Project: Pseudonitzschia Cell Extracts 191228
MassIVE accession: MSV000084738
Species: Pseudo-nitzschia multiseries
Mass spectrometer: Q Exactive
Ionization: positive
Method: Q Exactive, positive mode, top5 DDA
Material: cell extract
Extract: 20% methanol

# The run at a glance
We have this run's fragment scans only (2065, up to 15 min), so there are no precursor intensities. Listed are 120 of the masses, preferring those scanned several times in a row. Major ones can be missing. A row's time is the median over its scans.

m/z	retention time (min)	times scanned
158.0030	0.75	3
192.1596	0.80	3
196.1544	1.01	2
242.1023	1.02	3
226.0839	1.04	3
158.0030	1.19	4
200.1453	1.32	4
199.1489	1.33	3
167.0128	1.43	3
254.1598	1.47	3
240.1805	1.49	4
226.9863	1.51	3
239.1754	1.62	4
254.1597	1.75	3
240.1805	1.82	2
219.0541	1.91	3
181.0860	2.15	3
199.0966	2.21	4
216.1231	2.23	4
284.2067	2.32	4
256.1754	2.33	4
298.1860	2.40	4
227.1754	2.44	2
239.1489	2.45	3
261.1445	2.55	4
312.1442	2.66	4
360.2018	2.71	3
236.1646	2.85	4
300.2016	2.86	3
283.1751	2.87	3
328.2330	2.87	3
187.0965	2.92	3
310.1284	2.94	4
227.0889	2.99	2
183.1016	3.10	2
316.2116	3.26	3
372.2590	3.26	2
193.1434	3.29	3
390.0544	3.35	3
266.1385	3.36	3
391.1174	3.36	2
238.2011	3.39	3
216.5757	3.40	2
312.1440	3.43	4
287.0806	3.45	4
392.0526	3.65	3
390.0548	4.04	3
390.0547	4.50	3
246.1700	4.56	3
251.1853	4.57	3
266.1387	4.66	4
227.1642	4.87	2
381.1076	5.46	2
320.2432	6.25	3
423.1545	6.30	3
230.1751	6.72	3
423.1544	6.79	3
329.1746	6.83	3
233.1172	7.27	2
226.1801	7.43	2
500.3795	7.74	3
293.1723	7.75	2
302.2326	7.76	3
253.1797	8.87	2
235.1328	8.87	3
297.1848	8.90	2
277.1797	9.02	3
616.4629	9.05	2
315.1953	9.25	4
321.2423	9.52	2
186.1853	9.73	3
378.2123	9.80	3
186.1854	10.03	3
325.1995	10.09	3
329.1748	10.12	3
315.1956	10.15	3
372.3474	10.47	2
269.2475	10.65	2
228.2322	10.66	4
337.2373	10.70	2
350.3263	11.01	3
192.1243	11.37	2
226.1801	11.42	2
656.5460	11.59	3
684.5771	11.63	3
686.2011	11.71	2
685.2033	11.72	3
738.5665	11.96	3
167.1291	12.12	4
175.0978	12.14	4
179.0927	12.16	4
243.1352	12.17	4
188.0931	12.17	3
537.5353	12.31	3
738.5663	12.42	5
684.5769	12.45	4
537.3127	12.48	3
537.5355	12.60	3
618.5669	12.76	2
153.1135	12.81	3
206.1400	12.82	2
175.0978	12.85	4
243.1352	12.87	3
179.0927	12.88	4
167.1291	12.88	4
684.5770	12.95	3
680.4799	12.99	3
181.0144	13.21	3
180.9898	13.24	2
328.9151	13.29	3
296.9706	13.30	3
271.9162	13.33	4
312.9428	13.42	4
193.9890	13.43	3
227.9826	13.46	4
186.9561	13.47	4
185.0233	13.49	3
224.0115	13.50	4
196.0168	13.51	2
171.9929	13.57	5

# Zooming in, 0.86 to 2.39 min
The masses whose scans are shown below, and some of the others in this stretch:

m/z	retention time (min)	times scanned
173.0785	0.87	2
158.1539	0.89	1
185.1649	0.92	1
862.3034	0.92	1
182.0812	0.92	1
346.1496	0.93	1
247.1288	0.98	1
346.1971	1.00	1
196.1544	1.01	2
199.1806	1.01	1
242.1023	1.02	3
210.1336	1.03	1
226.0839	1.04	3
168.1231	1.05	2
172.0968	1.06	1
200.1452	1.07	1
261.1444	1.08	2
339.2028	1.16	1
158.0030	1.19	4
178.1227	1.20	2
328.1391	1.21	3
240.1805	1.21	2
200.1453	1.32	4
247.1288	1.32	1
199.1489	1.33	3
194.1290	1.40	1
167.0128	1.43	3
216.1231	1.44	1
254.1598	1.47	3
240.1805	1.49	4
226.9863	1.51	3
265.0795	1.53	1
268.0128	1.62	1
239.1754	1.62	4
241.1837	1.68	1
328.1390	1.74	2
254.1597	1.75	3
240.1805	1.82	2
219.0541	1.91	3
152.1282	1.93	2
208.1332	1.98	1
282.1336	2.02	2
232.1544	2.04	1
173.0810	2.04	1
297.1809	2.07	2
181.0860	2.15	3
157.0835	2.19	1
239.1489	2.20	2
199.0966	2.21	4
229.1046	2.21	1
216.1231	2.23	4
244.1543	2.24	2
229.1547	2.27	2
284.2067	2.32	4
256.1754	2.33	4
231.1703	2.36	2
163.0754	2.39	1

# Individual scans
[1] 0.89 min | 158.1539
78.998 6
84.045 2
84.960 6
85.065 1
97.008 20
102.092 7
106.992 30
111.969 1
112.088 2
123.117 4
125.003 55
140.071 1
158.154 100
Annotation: Tentative composition C9H20NO+. This spectrum alone may not be enough to confirm it. Some main peaks are unassigned, so the spectrum may be mixed.

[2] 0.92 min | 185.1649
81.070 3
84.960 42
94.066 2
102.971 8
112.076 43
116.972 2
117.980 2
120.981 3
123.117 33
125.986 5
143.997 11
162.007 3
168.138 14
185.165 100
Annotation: Ion formula C10H21N2O+; adduct and structure open.
Fragment ions: 185.165: precursor | 168.138: C10H18NO+ (NH3 lost) | 123.117: C9H15+ (CH6N2O lost) | 112.076: C6H10NO+ (C4H11N lost) | 94.066: C6H8N+ | 81.070: C6H9+

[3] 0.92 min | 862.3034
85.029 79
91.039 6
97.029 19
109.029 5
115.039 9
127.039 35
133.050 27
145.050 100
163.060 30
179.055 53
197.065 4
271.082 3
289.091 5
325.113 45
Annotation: Tentative composition C30H56NO27+.
Fragment ions: 325.113: C12H21O10+ | 197.065: C6H13O7+ | 179.055: C6H11O6+ | 163.060: C6H11O5+ | 145.050: C6H9O4+ | 133.050: C5H9O4+ | 127.039: C6H7O3+ | 115.039: C5H7O3+ | 109.029: C6H5O2+ | 97.029: C5H5O2+ | 91.039: C3H7O3+ | 85.029: C4H5O2+

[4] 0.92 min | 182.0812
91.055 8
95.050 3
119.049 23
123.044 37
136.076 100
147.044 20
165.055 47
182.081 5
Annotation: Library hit: Tyrosine; C9H11NO3; [M+H]+; NC(Cc1ccc(O)cc1)C(=O)O.
Fragment ions: 182.081: precursor | 165.055: C9H9O3+ (NH3 lost) | 147.044: C9H7O2+ (H2O + NH3 lost) | 136.076: C8H10NO+ (CH2O2 lost) | 123.044: C7H7O2+ (C2H5NO lost) | 119.049: C8H7O+ (CH5NO2 lost) | 95.050: C6H7O+ (C3H5NO2 lost) | 91.055: C7H7+ (C2H5NO3 lost)

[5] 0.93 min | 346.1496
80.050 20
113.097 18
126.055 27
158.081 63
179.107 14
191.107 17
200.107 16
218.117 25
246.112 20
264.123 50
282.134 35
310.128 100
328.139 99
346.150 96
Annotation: Ion formula C15H24NO8+; adduct and structure open.
Fragment ions: 346.150: precursor | 328.139: C15H22NO7+ (H2O lost) | 310.128: C15H20NO6+ (2 H2O lost) | 282.134: C14H20NO5+ (CH2O2 + H2O lost) | 264.123: C14H18NO4+ | 246.112: C14H16NO3+ | 218.117: C13H16NO2+ | 200.107: C13H14NO+ | 191.107: C12H15O2+ | 179.107: C11H15O2+ | 158.081: C7H12NO3+ | 126.055: C6H8NO2+ | 113.097: C7H13O+ | 80.050: C5H6N+

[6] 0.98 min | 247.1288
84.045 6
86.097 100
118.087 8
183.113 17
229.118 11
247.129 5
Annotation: Likely formula C10H18N2O5 ([M+H]+, ion C10H19N2O5+).
Fragment ions: 247.129: precursor | 229.118: C10H17N2O4+ (H2O lost) | 183.113: C9H15N2O2+ (CH2O2 + H2O lost) | 118.087: C5H12NO2+ | 86.097: C5H12N+ | 84.045: C4H6NO+
Structure candidates for C10H18N2O5 [M+H]+, most likely first: Ile-Asp, CCC(C)C(N)C(=O)NC(CC(=O)O)C(=O)O: 14% | Leu-Asp, CC(C)CC(N)C(=O)NC(CC(=O)O)C(=O)O: 12% | Asp-Ile, CCC(C)C(NC(=O)C(N)CC(=O)O)C(=O)O: 3% | none of these: 71%

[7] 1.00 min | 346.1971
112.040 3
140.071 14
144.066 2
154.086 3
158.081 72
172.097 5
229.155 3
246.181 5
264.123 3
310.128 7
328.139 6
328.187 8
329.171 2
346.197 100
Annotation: Likely formula C15H27N3O6 ([M+H]+, ion C15H28N3O6+).
Fragment ions: 346.197: precursor | 264.123: C14H18NO4+ | 246.181: C11H24N3O3+ | 229.155: C11H21N2O3+ | 172.097: C8H14NO3+ | 158.081: C7H12NO3+ | 154.086: C8H12NO2+ | 140.071: C7H10NO2+ | 112.040: C5H6NO2+
Structure candidates for C15H27N3O6 [M+H]+, most likely first: O=C(O)CCC(=O)NCCCCNCCCNC(=O)CCC(=O)O (in silico): 22% | none of these: 78%

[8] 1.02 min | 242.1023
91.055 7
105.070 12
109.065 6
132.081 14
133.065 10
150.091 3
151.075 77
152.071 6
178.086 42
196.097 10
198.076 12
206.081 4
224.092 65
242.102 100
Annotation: [M+H]+ of C11H15NO5; best candidate, uncertain: CC(=CC=O)C1CNC(C(=O)O)C1CC(=O)O.
Fragment ions: 242.102: precursor | 224.092: C11H14NO4+ (H2O lost) | 206.081: C11H12NO3+ (2 H2O lost) | 198.076: C9H12NO4+ (C2H4O lost) | 196.097: C10H14NO3+ (CH2O2 lost) | 178.086: C10H12NO2+ (CH2O2 + H2O lost) | 152.071: C8H10NO2+ (C3H6O3 lost) | 151.075: C9H11O2+ (C2H5NO3 lost) | 133.065: C9H9O+ | 132.081: C9H10N+ | 109.065: C7H9O+ | 105.070: C8H9+ | 91.055: C7H7+
Structure candidates for C11H15NO5 [M+H]+, most likely first: CC(=CC=O)C1CNC(C(=O)O)C1CC(=O)O: 51% | none of these: 49%

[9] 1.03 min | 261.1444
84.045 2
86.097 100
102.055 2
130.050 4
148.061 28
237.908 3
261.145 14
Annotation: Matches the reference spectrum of Leu-Glu. Formula C11H20N2O5, ion [M+H]+, structure CC(C)CC(N)C(=O)NC(CCC(=O)O)C(=O)O. Alternative with the same formula: Isoleucylglutamate (CCC(C)C(N)C(=O)NC(CCC(=O)O)C(=O)O).
Fragment ions: 261.145: precursor | 148.061: C5H10NO4+ | 130.050: C5H8NO3+ | 102.055: C4H8NO2+ | 86.097: C5H12N+ | 84.045: C4H6NO+

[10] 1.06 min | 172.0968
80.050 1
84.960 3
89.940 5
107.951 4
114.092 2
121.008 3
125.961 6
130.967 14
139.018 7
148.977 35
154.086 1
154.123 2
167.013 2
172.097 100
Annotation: Ion formula C8H14NO3+; adduct and structure open. Another ion of the same compound would help confirm this.

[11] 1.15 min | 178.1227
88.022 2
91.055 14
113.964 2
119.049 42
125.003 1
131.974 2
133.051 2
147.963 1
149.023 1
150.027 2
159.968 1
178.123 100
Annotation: Ion formula C11H16NO+; adduct and structure open.
Fragment ions: 178.123: precursor | 119.049: C8H7O+ (C3H9N lost) | 91.055: C7H7+ (C4H9NO lost)
Structure candidates for C11H16NO [M]+, most likely first: trimethyl(phenacyl)azanium, C[N+](C)(C)CC(=O)c1ccccc1: 51% | none of these: 49%

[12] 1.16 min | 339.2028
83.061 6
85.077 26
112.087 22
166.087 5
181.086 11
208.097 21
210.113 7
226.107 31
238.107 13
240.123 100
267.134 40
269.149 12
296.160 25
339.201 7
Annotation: Formula candidates: C16H27N4O4+ 0.45. Low-mass fragments fit 166.087 C9H12NO2+, 112.087 C5H10N3+, 85.077 C4H9N2+.

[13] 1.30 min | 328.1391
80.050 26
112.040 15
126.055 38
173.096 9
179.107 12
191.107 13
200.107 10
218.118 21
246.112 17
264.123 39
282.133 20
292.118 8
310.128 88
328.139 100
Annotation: Likely formula C15H21NO7 ([M+H]+, ion C15H22NO7+). Likely class: Carboxylic acids and derivatives.
Fragment ions: 328.139: precursor | 292.118: C15H18NO5+ (2 H2O lost) | 264.123: C14H18NO4+ (CH2O2 + H2O lost) | 246.112: C14H16NO3+ | 218.118: C13H16NO2+ | 200.107: C13H14NO+ | 191.107: C12H15O2+ | 179.107: C11H15O2+ | 173.096: C12H13O+ | 126.055: C6H8NO2+ | 112.040: C5H6NO2+ | 80.050: C5H6N+
Structure candidates for C15H21NO7 [M+H]+, most likely first: CC(=CC1OC(=O)C(C)C1O)C1CNC(C(=O)O)C1CC(=O)O: 12% | CC(=CCC(=O)C(C)C(=O)O)C1CNC(C(=O)O)C1CC(=O)O: 5% | none of these: 83%

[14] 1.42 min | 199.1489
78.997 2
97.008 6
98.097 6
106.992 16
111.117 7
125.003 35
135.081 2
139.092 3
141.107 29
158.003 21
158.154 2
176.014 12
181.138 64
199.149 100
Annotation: Neutral losses: H2O to 181.138.

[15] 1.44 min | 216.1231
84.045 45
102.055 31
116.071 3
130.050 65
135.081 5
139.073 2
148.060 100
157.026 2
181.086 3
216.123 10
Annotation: Likely formula C10H17NO4 ([M+H]+, ion C10H18NO4+).
Fragment ions: 216.123: precursor | 148.060: C5H10NO4+ (C5H8 lost) | 135.081: C9H11O+ | 130.050: C5H8NO3+ (C5H10O lost) | 102.055: C4H8NO2+ | 84.045: C4H6NO+
Structure candidates for C10H17NO4 [M+H]+, most likely first: 2-(3-methylbut-2-enylamino)pentanedioic acid, CC(C)=CCNC(CCC(=O)O)C(=O)O: 13% | none of these: 87%

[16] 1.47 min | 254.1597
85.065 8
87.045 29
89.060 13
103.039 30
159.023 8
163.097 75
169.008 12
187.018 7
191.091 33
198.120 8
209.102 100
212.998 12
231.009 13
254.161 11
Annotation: Likely formula C10H20O6 ([M+NH4]+, ion C10H24NO6+).
Fragment ions: 254.161: precursor | 209.102: C8H17O6+ (C2H7N lost) | 191.091: C8H15O5+ | 163.097: C7H15O4+ (C3H9NO2 lost) | 103.039: C4H7O3+ | 89.060: C4H9O2+ | 87.045: C4H7O2+ | 85.065: C5H9O+
Structure candidates for C10H20O6 [M+NH4]+, most likely first: ethyl 2-[2-[2-(2-hydroxyethoxy)ethoxy]ethoxy]acetate, CCOC(=O)COCCOCCOCCO: 23% | none of these: 77%

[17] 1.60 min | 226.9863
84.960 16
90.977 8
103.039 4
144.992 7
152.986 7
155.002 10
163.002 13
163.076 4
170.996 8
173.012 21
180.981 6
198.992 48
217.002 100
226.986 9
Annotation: Likely metal adduct ion.

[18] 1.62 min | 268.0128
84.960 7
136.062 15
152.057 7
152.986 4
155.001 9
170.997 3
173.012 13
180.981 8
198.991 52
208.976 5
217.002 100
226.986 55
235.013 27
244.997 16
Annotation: Formula candidates: C7H10NO8S+ 0.24.

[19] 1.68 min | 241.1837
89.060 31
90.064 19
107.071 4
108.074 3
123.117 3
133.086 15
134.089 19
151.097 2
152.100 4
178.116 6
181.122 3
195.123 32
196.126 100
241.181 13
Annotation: Ion formula C10H26NO5+; adduct and structure open. What was isolated is the M+1 isotope of that ion.

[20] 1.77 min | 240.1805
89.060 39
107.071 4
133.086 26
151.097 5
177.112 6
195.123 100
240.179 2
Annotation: [M+NH4]+ of C10H22O5, probably 3,6,9,12-Tetraoxatetradecan-1-ol, CCOCCOCCOCCOCCO.
Fragment ions: 240.179: precursor | 195.123: C8H19O5+ (C2H7N lost) | 177.112: C8H17O4+ | 151.097: C6H15O4+ (C4H11NO lost) | 107.071: C4H11O3+ | 89.060: C4H9O2+
Structure candidates for C10H22O5 [M+NH4]+, most likely first: 3,6,9,12-Tetraoxatetradecan-1-ol, CCOCCOCCOCCOCCO: 73% | none of these: 27%

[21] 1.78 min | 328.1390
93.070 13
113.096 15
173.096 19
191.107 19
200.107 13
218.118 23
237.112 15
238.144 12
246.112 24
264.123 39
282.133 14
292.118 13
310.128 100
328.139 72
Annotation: Likely formula C15H21NO7 ([M+H]+, ion C15H22NO7+).
Fragment ions: 328.139: precursor | 282.133: C14H20NO5+ (CH2O2 lost) | 264.123: C14H18NO4+ (CH2O2 + H2O lost) | 246.112: C14H16NO3+ | 238.144: C13H20NO3+ (C2H2O4 lost) | 237.112: C13H17O4+ (C2H5NO3 lost) | 218.118: C13H16NO2+ | 200.107: C13H14NO+ | 191.107: C12H15O2+ | 173.096: C12H13O+ | 113.096: C7H13O+ | 93.070: C7H9+
Structure candidates for C15H21NO7 [M+H]+, most likely first: CC(=CC1OC(=O)C(C)C1O)C1CNC(C(=O)O)C1CC(=O)O: 12% | CC(=CCC(=O)C(C)C(=O)O)C1CNC(C(=O)O)C1CC(=O)O: 5% | none of these: 83%

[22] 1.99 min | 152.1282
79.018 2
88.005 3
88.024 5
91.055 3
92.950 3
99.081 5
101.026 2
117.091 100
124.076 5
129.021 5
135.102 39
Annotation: Likely formula C6H14O3 ([M+NH4]+, ion C6H18NO3+).
Fragment ions: 135.102: C6H15O3+ (NH3 lost) | 117.091: C6H13O2+ (H2O + NH3 lost) | 99.081: C6H11O+ (2 H2O + NH3 lost)
Structure candidates for C6H14O3 [M+NH4]+, most likely first: Trimethylolpropane, CCC(CO)(CO)CO: 25% | 1,1'-oxydi-2-propanol, CC(O)COCC(C)O: 13% | 3-(3-hydroxypropoxy)propan-1-ol, OCCCOCCCO: 3% | none of these: 59%

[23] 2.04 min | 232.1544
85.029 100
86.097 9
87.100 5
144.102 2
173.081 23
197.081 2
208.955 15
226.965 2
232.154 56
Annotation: CAR 4:0, C11H21NO4, [M+H]+; acylcarnitine by its class-specific fragments.
Fragment ions: 232.154: precursor | 173.081: C8H13O4+ (C3H9N lost) | 86.097: C5H12N+ | 85.029: C4H5O2+

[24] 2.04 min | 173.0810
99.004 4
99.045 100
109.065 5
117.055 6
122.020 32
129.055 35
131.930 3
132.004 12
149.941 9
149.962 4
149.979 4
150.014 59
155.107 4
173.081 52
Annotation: Ion formula C8H13O4+; adduct and structure open. May be an in-source fragment.
Fragment ions: 173.081: precursor | 129.055: C6H9O3+ (C2H4O lost) | 117.055: C5H9O3+ (C3H4O lost) | 109.065: C7H9O+ (CH2O2 + H2O lost) | 99.045: C5H7O2+ (C3H6O2 lost)

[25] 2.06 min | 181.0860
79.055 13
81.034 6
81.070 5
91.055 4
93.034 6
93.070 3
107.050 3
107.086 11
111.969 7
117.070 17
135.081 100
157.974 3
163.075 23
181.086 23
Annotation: Ion formula C10H13O3+; adduct and structure open.
Fragment ions: 181.086: precursor | 163.075: C10H11O2+ (H2O lost) | 135.081: C9H11O+ (CH2O2 lost) | 117.070: C9H9+ (CH2O2 + H2O lost) | 107.086: C8H11+ (C2H2O3 lost) | 93.034: C6H5O+ (C4H8O2 lost) | 91.055: C7H7+ (C3H6O3 lost) | 81.070: C6H9+ | 81.034: C5H5O+ | 79.055: C6H7+

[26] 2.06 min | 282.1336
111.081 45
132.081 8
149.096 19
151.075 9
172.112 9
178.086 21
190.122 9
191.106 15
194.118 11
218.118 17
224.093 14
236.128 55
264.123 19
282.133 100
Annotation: Ion formula C14H20NO5+; adduct and structure open.
Fragment ions: 282.133: precursor | 264.123: C14H18NO4+ (H2O lost) | 236.128: C13H18NO3+ (CH2O2 lost) | 224.093: C11H14NO4+ (C3H6O lost) | 218.118: C13H16NO2+ (CH2O2 + H2O lost) | 194.118: C11H16NO2+ (C3H4O3 lost) | 191.106: C12H15O2+ (C2H5NO3 lost) | 190.122: C12H16NO+ (C2H4O4 lost) | 178.086: C10H12NO2+ | 172.112: C12H14N+ | 151.075: C9H11O2+ | 149.096: C10H13O+ | 132.081: C9H10N+ | 111.081: C7H11O+

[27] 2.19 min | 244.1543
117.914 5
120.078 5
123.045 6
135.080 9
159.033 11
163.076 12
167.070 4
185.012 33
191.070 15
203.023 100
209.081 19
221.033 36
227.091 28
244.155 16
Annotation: Tentative composition C12H22NO4+. This spectrum alone may not be enough to confirm it. Some main peaks are unassigned, so the spectrum may be mixed.

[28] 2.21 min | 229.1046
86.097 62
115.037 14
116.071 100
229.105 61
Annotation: Low-mass fragments fit 86.097 C5H12N+. Possible markers: 86.097 (leucine or isoleucine immonium).

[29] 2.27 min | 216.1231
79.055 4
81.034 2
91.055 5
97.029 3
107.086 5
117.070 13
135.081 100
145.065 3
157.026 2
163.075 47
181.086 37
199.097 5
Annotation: Ion formula C10H18NO4+; adduct and structure open.
Fragment ions: 199.097: C10H15O4+ (NH3 lost) | 181.086: C10H13O3+ (H2O + NH3 lost) | 163.075: C10H11O2+ (2 H2O + NH3 lost) | 135.081: C9H11O+ | 117.070: C9H9+ | 107.086: C8H11+ | 91.055: C7H7+ | 79.055: C6H7+

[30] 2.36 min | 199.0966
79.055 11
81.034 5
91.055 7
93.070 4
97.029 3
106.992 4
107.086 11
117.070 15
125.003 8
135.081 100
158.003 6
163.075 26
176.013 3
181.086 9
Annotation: Likely formula C10H14O4 ([M+H]+, ion C10H15O4+).
Fragment ions: 181.086: C10H13O3+ (H2O lost) | 163.075: C10H11O2+ (2 H2O lost) | 135.081: C9H11O+ (CH2O2 + H2O lost) | 117.070: C9H9+ | 107.086: C8H11+ (C2H4O4 lost) | 93.070: C7H9+ | 91.055: C7H7+ | 81.034: C5H5O+ | 79.055: C6H7+

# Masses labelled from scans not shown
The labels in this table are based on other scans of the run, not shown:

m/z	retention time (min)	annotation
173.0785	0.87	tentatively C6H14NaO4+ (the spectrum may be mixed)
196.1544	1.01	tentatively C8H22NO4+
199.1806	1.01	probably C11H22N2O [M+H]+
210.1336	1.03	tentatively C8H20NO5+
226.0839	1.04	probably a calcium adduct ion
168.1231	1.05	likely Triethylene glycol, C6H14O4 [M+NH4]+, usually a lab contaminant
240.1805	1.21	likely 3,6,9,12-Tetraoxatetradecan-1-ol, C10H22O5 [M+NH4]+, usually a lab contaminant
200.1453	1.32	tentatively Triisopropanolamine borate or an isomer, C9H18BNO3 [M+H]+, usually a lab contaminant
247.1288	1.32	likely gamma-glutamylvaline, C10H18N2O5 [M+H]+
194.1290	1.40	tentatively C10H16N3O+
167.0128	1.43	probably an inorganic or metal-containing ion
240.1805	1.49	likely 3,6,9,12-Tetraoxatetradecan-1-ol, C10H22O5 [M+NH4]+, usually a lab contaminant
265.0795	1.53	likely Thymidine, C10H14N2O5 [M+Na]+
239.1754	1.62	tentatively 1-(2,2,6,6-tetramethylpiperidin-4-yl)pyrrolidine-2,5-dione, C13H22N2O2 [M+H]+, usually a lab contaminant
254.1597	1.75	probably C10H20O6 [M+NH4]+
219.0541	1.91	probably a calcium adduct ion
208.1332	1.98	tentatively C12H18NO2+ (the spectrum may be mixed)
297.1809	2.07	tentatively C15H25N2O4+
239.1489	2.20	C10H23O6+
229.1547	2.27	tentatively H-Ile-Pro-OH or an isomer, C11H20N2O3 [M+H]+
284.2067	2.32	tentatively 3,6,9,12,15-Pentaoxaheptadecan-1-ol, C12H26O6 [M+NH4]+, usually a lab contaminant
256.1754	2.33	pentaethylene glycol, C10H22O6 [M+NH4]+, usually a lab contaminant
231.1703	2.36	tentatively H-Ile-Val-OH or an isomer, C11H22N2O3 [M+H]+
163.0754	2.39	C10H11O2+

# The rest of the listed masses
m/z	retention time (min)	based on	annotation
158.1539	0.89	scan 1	tentatively C9H20NO+ (the spectrum may be mixed)
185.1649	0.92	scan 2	C10H21N2O+
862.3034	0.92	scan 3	tentatively C30H56NO27+
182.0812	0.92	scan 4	putatively Tyrosine, C9H11NO3 [M+H]+
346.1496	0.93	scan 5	C15H24NO8+
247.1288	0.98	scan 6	probably C10H18N2O5 [M+H]+
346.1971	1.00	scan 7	probably C15H27N3O6 [M+H]+
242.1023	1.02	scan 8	tentatively CC(=CC=O)C1CNC(C(=O)O)C1CC(=O)O, C11H15NO5 [M+H]+
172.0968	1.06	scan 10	probably C8H14NO3+
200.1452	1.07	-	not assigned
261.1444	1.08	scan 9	putatively Leu-Glu or an isomer, C11H20N2O5 [M+H]+
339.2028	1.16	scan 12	not assigned
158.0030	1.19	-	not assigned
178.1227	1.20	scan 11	C11H16NO+
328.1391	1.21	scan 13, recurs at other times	probably C15H21NO7 [M+H]+ (perhaps background, or a peak's tail)
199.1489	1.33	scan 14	not assigned
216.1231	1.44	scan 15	probably C10H17NO4 [M+H]+
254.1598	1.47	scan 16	probably C10H20O6 [M+NH4]+
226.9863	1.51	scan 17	probably a metal adduct ion
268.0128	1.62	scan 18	not assigned
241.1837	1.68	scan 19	perhaps an isotope peak of C10H26NO5+
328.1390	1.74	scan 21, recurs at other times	probably C15H21NO7 [M+H]+ (perhaps background, or a peak's tail)
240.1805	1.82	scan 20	likely 3,6,9,12-Tetraoxatetradecan-1-ol, C10H22O5 [M+NH4]+, usually a lab contaminant
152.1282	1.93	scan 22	probably C6H14O3 [M+NH4]+
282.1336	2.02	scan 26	C14H20NO5+
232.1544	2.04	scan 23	CAR 4:0, C11H21NO4 [M+H]+
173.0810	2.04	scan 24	C8H13O4+
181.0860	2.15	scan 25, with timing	probably [M+H-H2O]+ of the molecule that gives 199.0966 (C10H14O4)
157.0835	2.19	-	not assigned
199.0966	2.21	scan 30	probably C10H14O4 [M+H]+
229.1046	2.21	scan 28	not assigned
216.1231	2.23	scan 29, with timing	probably [M+NH4]+ of the molecule that gives 199.0966 (C10H14O4)
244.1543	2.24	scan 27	tentatively C12H22NO4+ (the spectrum may be mixed)

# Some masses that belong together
- At 2.21 min, 3 masses probably come from one molecule, C10H14O4: 199.0966 [M+H]+, 216.1231 [M+NH4]+ and 181.0860 [M+H-H2O]+.